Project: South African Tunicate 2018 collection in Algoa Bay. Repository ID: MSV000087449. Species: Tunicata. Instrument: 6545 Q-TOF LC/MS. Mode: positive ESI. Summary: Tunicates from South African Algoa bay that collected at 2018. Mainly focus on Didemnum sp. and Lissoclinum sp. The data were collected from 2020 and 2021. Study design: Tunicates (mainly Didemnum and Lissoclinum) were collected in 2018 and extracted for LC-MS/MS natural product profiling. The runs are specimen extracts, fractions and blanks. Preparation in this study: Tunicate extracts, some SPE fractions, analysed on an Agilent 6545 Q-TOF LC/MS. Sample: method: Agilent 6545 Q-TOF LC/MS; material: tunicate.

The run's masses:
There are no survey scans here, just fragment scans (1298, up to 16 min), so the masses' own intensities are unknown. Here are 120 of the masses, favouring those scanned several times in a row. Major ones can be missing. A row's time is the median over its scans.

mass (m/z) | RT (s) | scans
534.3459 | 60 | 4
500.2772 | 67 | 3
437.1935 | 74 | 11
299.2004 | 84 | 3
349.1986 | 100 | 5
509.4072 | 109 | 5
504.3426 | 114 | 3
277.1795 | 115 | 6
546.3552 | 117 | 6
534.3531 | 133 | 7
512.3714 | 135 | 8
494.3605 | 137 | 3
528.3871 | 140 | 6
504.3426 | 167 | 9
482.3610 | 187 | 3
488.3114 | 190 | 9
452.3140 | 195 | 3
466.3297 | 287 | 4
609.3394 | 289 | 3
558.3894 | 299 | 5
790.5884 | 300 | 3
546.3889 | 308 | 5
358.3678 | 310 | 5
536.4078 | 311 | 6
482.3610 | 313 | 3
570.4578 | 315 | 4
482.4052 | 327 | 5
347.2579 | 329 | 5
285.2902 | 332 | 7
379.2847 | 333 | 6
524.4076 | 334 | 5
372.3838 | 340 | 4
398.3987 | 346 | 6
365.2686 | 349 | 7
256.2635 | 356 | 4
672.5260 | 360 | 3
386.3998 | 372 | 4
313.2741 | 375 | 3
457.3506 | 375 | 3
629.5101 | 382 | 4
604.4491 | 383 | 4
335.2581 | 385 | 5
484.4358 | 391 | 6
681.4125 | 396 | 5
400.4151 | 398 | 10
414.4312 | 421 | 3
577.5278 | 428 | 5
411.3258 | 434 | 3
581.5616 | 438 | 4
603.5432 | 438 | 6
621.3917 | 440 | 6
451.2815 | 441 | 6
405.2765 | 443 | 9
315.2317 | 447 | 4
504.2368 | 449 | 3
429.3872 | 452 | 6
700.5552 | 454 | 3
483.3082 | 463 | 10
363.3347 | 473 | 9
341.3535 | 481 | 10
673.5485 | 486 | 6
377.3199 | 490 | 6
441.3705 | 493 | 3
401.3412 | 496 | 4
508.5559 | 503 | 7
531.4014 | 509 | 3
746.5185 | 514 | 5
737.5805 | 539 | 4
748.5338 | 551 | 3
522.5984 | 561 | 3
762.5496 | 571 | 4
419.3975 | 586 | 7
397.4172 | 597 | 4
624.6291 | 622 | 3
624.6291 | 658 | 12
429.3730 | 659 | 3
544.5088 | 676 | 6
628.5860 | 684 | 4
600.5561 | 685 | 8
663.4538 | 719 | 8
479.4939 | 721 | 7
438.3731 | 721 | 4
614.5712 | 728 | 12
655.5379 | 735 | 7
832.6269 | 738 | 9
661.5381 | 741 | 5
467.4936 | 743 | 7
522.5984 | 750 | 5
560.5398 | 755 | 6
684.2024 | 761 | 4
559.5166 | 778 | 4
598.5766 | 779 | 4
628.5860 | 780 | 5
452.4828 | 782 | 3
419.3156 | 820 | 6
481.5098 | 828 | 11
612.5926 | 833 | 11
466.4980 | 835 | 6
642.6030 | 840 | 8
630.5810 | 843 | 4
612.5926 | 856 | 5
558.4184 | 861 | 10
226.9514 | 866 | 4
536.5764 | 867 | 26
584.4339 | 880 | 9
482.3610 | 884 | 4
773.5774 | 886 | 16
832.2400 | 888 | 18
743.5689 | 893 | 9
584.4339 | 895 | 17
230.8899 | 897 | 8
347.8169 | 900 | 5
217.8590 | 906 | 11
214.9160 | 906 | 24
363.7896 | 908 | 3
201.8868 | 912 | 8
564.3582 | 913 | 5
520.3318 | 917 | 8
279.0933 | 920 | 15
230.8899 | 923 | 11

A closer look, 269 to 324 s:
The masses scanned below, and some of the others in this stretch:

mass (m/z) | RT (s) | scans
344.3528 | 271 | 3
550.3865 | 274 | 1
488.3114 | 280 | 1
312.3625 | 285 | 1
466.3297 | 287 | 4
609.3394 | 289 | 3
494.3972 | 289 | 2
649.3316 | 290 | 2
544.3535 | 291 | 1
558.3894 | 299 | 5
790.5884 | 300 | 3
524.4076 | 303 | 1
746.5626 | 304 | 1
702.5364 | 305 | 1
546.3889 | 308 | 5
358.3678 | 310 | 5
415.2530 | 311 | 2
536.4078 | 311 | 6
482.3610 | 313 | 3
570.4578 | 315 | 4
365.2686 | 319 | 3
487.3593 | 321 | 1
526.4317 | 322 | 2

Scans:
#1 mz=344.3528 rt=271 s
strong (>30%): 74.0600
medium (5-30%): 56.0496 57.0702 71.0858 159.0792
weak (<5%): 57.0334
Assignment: C21H46NO2+; most likely C21H45NO2 as [M+H]+. No structure assigned. Confidence 0.89.
Peak assignments:
  m/z 56.0496 C3H6N+
  m/z 57.0334 C3H5O+
  m/z 57.0702 C4H9+
  m/z 71.0858 C5H11+
  m/z 74.0600 C3H8NO+

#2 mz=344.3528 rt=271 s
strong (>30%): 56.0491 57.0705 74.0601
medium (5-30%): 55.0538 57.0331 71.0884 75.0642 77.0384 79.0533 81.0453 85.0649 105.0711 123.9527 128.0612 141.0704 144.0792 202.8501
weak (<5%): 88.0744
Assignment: C21H46NO2+; most likely C21H45NO2 as [M+H]+. No structure assigned. Confidence 0.92.
Peak assignments:
  m/z 55.0538 C4H7+
  m/z 56.0491 C3H6N+
  m/z 57.0331 C3H5O+
  m/z 57.0705 C4H9+
  m/z 74.0601 C3H8NO+
  m/z 79.0533 C6H7+
  m/z 85.0649 C5H9O+

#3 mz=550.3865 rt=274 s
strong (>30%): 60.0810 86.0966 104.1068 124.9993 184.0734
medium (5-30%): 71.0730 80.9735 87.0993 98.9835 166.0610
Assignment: lysophosphatidylcholine; LPC 20:1; C28H56NO7P; [M+H]+.
Peak assignments:
  m/z 60.0810 C3H10N+
  m/z 80.9735 H2O3P+
  m/z 86.0966 C5H12N+
  m/z 98.9835 H4O4P+
  m/z 104.1068 C5H14NO+
  m/z 124.9993 C2H6O4P+
  m/z 184.0734 C5H15NO4P+

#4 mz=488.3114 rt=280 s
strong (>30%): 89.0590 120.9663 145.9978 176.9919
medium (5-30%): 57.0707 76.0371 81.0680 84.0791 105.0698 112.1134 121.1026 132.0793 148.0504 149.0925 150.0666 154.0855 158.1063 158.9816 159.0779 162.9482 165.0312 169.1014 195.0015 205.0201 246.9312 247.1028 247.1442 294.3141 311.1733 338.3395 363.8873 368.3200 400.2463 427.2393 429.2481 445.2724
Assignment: Tentatively the lipid LPE O-18:1 (C23H48NO6P, [M+Na]+). Confidence 0.65.
Peak assignments:
  m/z 57.0707 C4H9+
  m/z 105.0698 C8H9+
  m/z 145.9978 C2H6NNaO3P+
  m/z 150.0666 C9H10O2+•
  m/z 154.0855 C8H12NO2+
  m/z 158.9816 C3H5NaO4P+
  m/z 169.1014 C13H13+
  m/z 176.9919 C3H7NaO5P+
  m/z 294.3141 C20H40N+
  m/z 311.1733 C15H29NaO3P+

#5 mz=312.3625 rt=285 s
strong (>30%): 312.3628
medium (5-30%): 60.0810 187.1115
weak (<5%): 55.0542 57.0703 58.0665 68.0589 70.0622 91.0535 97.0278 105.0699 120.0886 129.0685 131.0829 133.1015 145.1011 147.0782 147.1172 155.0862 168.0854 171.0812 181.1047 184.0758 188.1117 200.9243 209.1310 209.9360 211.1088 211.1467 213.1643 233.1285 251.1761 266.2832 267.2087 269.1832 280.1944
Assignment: Best ion formula, uncertain: C21H46N+. This scan alone may not settle the call.

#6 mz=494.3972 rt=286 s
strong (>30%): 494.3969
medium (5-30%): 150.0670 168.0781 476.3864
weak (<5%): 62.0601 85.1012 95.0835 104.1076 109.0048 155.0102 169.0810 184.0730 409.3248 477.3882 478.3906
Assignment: Best ion formula, uncertain: C26H57NO5P+. Confidence 0.84.
Peak assignments:
  m/z 62.0601 C2H8NO+
  m/z 85.1012 C6H13+
  m/z 104.1076 C5H14NO+
  m/z 109.0048 C2H6O3P+
  m/z 155.0102 C3H8O5P+
  m/z 168.0781 C5H15NO3P+
  m/z 184.0730 C5H15NO4P+
  m/z 476.3864 C26H55NO4P+ (H2O lost)
  m/z 494.3969 C26H57NO5P+ precursor

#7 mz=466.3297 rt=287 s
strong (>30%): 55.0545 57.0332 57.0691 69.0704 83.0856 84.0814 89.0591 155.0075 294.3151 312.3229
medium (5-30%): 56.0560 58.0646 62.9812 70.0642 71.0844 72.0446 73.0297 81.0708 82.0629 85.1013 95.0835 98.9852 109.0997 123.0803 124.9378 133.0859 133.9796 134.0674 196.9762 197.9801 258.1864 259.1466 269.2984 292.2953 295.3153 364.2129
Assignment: Best ion formula, uncertain: C23H49NO6P+. Confidence 0.58.
Peak assignments:
  m/z 55.0545 C4H7+
  m/z 57.0332 C3H5O+
  m/z 57.0691 C4H9+
  m/z 58.0646 C3H8N+
  m/z 69.0704 C5H9+
  m/z 70.0642 C4H8N+
  m/z 72.0446 C3H6NO+
  m/z 81.0708 C6H9+
  m/z 83.0856 C6H11+
  m/z 84.0814 C5H10N+
  m/z 85.1013 C6H13+
  m/z 123.0803 C8H11O+
  m/z 294.3151 C20H40N+

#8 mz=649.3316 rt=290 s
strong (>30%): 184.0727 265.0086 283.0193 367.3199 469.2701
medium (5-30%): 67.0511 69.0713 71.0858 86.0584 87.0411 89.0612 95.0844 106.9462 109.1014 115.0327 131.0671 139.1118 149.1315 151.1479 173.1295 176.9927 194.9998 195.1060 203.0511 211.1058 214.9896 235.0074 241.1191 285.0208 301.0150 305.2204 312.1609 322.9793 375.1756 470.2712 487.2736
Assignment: Precursor loses C6H12O6 to 469.2701. Small ions: 151.1479 C11H19+, 149.1315 C11H17+, 139.1118 C9H15O+, 109.1014 C8H13+, 71.0858 C5H11+. No confident formula. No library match.

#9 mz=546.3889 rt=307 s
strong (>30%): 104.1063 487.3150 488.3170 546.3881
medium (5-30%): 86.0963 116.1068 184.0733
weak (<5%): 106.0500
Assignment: C27H58NNaO6P+; most likely C27H58NO6P as [M+Na]+. No structure assigned. Confidence 0.97. Class: Glycerophospholipids.
Peak assignments:
  m/z 86.0963 C5H12N+
  m/z 104.1063 C5H14NO+
  m/z 106.0500 C3H8NO3+
  m/z 116.1068 C6H14NO+
  m/z 487.3150 C24H49NaO6P+ (C3H9N lost)
  m/z 546.3881 C27H58NNaO6P+ precursor
Structure candidates for C27H58NO6P [M+Na]+, most likely first:
  Edelfosine, CCCCCCCCCCCCCCCCCCOCC(COP(=O)([O-])OCC[N+](C)(C)C)OC, p=0.46
  none of these, p=0.54

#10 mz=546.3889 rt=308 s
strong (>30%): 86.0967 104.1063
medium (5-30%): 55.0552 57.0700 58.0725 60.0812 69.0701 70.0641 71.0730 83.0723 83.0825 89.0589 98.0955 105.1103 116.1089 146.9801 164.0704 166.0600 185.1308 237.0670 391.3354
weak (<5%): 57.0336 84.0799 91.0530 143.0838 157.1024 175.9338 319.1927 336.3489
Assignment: C27H58NNaO6P+; most likely C27H58NO6P as [M+Na]+. No structure assigned. Confidence 0.93. Class: Glycerophospholipids.
Peak assignments:
  m/z 55.0552 C4H7+
  m/z 57.0336 C3H5O+
  m/z 57.0700 C4H9+
  m/z 60.0812 C3H10N+
  m/z 69.0701 C5H9+
  m/z 70.0641 C4H8N+
  m/z 84.0799 C5H10N+
  m/z 86.0967 C5H12N+
  m/z 98.0955 C6H12N+
  m/z 104.1063 C5H14NO+
  m/z 164.0704 C9H10NO2+

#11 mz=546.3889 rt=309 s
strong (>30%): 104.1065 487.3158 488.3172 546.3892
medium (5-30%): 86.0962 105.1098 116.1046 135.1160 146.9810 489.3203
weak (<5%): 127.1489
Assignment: C27H58NNaO6P+; most likely C27H58NO6P as [M+Na]+. No structure assigned. Confidence 0.97.
Peak assignments:
  m/z 86.0962 C5H12N+
  m/z 104.1065 C5H14NO+
  m/z 127.1489 C9H19+
  m/z 135.1160 C10H15+
  m/z 146.9810 C2H5NaO4P+
  m/z 487.3158 C24H49NaO6P+ (C3H9N lost)
  m/z 546.3892 C27H58NNaO6P+ precursor
Structure candidates for C27H58NO6P [M+Na]+, most likely first:
  Edelfosine, CCCCCCCCCCCCCCCCCCOCC(COP(=O)([O-])OCC[N+](C)(C)C)OC, p=0.46
  none of these, p=0.54

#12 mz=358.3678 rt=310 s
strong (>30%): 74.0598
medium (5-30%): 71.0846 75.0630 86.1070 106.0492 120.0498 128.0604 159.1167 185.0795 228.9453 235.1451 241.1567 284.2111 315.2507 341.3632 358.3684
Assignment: Ion formula C22H48NO2+; adduct and structure open. Confidence 0.91.
Peak assignments:
  m/z 71.0846 C5H11+
  m/z 74.0598 C3H8NO+
  m/z 358.3684 C22H48NO2+ precursor
Structure candidates for C22H44O2 [M+NH4]+, most likely first:
  Butyl stearate, CCCCCCCCCCCCCCCCCC(=O)OCCCC, p=0.15
  behenic-acid, CCCCCCCCCCCCCCCCCCCCCC(=O)O, p=0.04
  none of these, p=0.81

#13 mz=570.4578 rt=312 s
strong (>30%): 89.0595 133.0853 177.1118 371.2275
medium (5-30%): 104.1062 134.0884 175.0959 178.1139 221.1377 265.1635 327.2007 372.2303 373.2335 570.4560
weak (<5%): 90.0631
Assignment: C29H64NO9+; most likely C29H60O9 as [M+NH4]+. No structure assigned. Confidence 0.94. Class: Organooxygen compounds.
Peak assignments:
  m/z 89.0595 C4H9O2+
  m/z 133.0853 C6H13O3+
  m/z 175.0959 C8H15O4+
  m/z 177.1118 C8H17O4+
  m/z 221.1377 C10H21O5+
  m/z 265.1635 C12H25O6+
  m/z 327.2007 C14H31O8+
  m/z 371.2275 C16H35O9+
  m/z 570.4560 C29H64NO9+ precursor
Structure candidates for C29H60O9 [M+NH4]+, most likely first:
  CCCCCCCCCCCC(C)OCCOCCOCCOCCOCCOCCOCCOCCO, p=0.26
  CCCCCCCCCCCCCOCCOCCOCCOCCOCCOCCOCCOCCO, p=0.14
  CCCCCCCCCCC(CC)OCCOCCOCCOCCOCCOCCOCCOCCO (in silico), p=0.04
  CCCCCCC(CCCCCC)OCCOCCOCCOCCOCCOCCOCCOCCO (in silico), p=0.03
  none of these, p=0.53

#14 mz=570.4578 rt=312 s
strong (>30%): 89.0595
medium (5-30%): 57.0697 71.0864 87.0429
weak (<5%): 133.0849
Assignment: C29H64NO9+; most likely C29H60O9 as [M+NH4]+. No structure assigned. Confidence 0.92. Class: Organooxygen compounds.
Peak assignments:
  m/z 57.0697 C4H9+
  m/z 71.0864 C5H11+
  m/z 89.0595 C4H9O2+
  m/z 133.0849 C6H13O3+
Structure candidates for C29H60O9 [M+NH4]+, most likely first:
  CCCCCCCCCCCCCOCCOCCOCCOCCOCCOCCOCCOCCO, p=0.54
  CC(C)CCCCCCCCCCOCCOCCOCCOCCOCCOCCOCCOCCO, p=0.05
  CCCCCCCCCCCC(C)OCCOCCOCCOCCOCCOCCOCCOCCO, p=0.04
  none of these, p=0.37

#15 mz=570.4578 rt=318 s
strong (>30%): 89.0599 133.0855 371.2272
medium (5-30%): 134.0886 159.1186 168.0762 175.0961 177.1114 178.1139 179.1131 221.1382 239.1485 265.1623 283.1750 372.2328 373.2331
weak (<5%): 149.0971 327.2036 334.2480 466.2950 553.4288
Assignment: C29H64NO9+; most likely C29H60O9 as [M+NH4]+. No structure assigned. Confidence 0.92.
Peak assignments:
  m/z 89.0599 C4H9O2+
  m/z 133.0855 C6H13O3+
  m/z 175.0961 C8H15O4+
  m/z 177.1114 C8H17O4+
  m/z 221.1382 C10H21O5+
  m/z 239.1485 C10H23O6+
  m/z 283.1750 C12H27O7+
  m/z 371.2272 C16H35O9+
  m/z 553.4288 C29H61O9+ (NH3 lost)
Structure candidates for C29H60O9 [M+NH4]+, most likely first:
  CCCCCCCCCCCC(C)OCCOCCOCCOCCOCCOCCOCCOCCO, p=0.26
  CCCCCCCCCCCCCOCCOCCOCCOCCOCCOCCOCCOCCO, p=0.14
  CCCCCCCCCCC(CC)OCCOCCOCCOCCOCCOCCOCCOCCO (in silico), p=0.04
  CCCCCCC(CCCCCC)OCCOCCOCCOCCOCCOCCOCCOCCO (in silico), p=0.03
  none of these, p=0.53

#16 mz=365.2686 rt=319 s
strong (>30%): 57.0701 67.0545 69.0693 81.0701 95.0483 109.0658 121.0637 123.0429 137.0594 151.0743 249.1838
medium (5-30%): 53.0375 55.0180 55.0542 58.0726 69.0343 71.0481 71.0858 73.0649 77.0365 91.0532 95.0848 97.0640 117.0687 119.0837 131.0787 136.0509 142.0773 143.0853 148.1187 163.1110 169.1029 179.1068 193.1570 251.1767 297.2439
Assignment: Ion formula C22H37O4+; adduct and structure open. Confidence 0.99.
Peak assignments:
  m/z 55.0180 C3H3O+
  m/z 55.0542 C4H7+
  m/z 57.0701 C4H9+
  m/z 67.0545 C5H7+
  m/z 69.0343 C4H5O+
  m/z 69.0693 C5H9+
  m/z 71.0858 C5H11+
  m/z 73.0649 C4H9O+
  m/z 81.0701 C6H9+
  m/z 95.0483 C6H7O+
  m/z 95.0848 C7H11+
  m/z 97.0640 C6H9O+
  m/z 121.0637 C8H9O+
  m/z 136.0509 C8H8O2+•
  m/z 137.0594 C8H9O2+
  m/z 142.0773 C11H10+•
  m/z 143.0853 C11H11+
  m/z 151.0743 C9H11O2+
  m/z 163.1110 C11H15O+
  m/z 179.1068 C11H15O2+
  m/z 249.1838 C16H25O2+
  m/z 297.2439 C18H33O3+ (C4H4O lost)
Structure candidates, most likely first:
  Unoprostone, CCCCCCCC(=O)CCC1C(O)CC(O)C1CC=CCCCC(=O)O as [M+H-H2O]+, p=0.07
  2-hydroxy-5-methoxy-3-pentadecyl[1,4]benzoquinone, CCCCCCCCCCCCCCCC1=C(O)C(=O)C=C(OC)C1=O as [M+H]+, p=0.06
  3-hexadecyl-2,5-dihydroxycyclohexa-2,5-diene-1,4-dione, CCCCCCCCCCCCCCCCC1=C(O)C(=O)C=C(O)C1=O as [M+H]+, p=0.04
  none of these, p=0.83

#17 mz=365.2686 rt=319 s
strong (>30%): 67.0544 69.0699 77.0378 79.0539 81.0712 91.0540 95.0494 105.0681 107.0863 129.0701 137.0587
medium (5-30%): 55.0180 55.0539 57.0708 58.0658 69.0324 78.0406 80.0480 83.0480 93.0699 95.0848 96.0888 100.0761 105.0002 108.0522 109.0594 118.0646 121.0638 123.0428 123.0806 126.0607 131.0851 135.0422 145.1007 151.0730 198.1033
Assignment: Ion formula C22H37O4+; adduct and structure open. Confidence 1.00.
Peak assignments:
  m/z 55.0180 C3H3O+
  m/z 55.0539 C4H7+
  m/z 57.0708 C4H9+
  m/z 67.0544 C5H7+
  m/z 69.0699 C5H9+
  m/z 77.0378 C6H5+
  m/z 79.0539 C6H7+
  m/z 91.0540 C7H7+
  m/z 93.0699 C7H9+
  m/z 95.0494 C6H7O+
  m/z 95.0848 C7H11+
  m/z 107.0863 C8H11+
  m/z 121.0638 C8H9O+
  m/z 123.0806 C8H11O+
  m/z 129.0701 C10H9+
  m/z 131.0851 C10H11+
  m/z 137.0587 C8H9O2+
  m/z 145.1007 C11H13+
  m/z 198.1033 C14H14O+•

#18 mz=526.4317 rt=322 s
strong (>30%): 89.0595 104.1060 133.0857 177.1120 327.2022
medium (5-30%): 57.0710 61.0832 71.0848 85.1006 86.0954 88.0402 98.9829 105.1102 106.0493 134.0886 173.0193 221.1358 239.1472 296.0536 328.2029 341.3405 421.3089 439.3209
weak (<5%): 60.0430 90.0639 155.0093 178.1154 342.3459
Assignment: Ion formula C27H60NO8+; adduct and structure open. Confidence 0.93.
Peak assignments:
  m/z 71.0848 C5H11+
  m/z 85.1006 C6H13+
  m/z 327.2022 C14H31O8+

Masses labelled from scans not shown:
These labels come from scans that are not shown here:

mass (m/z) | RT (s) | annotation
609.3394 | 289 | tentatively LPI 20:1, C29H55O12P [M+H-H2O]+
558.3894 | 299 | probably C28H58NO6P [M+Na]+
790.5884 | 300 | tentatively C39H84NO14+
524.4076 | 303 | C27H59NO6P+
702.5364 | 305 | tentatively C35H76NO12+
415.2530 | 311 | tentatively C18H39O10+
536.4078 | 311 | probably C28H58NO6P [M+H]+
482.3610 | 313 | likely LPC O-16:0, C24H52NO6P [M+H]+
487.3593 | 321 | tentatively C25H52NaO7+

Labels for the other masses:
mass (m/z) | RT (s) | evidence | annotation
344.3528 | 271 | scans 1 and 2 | probably C21H45NO2 [M+H]+
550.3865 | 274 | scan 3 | LPC 20:1, C28H56NO7P [M+H]+
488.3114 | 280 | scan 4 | tentatively LPE O-18:1, C23H48NO6P [M+Na]+
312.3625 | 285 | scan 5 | tentatively C21H46N+
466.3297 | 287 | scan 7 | tentatively C23H49NO6P+
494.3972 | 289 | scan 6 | tentatively C26H57NO5P+
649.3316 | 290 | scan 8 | not assigned
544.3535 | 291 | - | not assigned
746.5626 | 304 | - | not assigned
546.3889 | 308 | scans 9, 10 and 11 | probably C27H58NO6P [M+Na]+
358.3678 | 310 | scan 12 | C22H48NO2+
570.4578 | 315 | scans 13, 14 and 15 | probably C29H60O9 [M+NH4]+
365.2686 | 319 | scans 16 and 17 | C22H37O4+
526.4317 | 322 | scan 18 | C27H60NO8+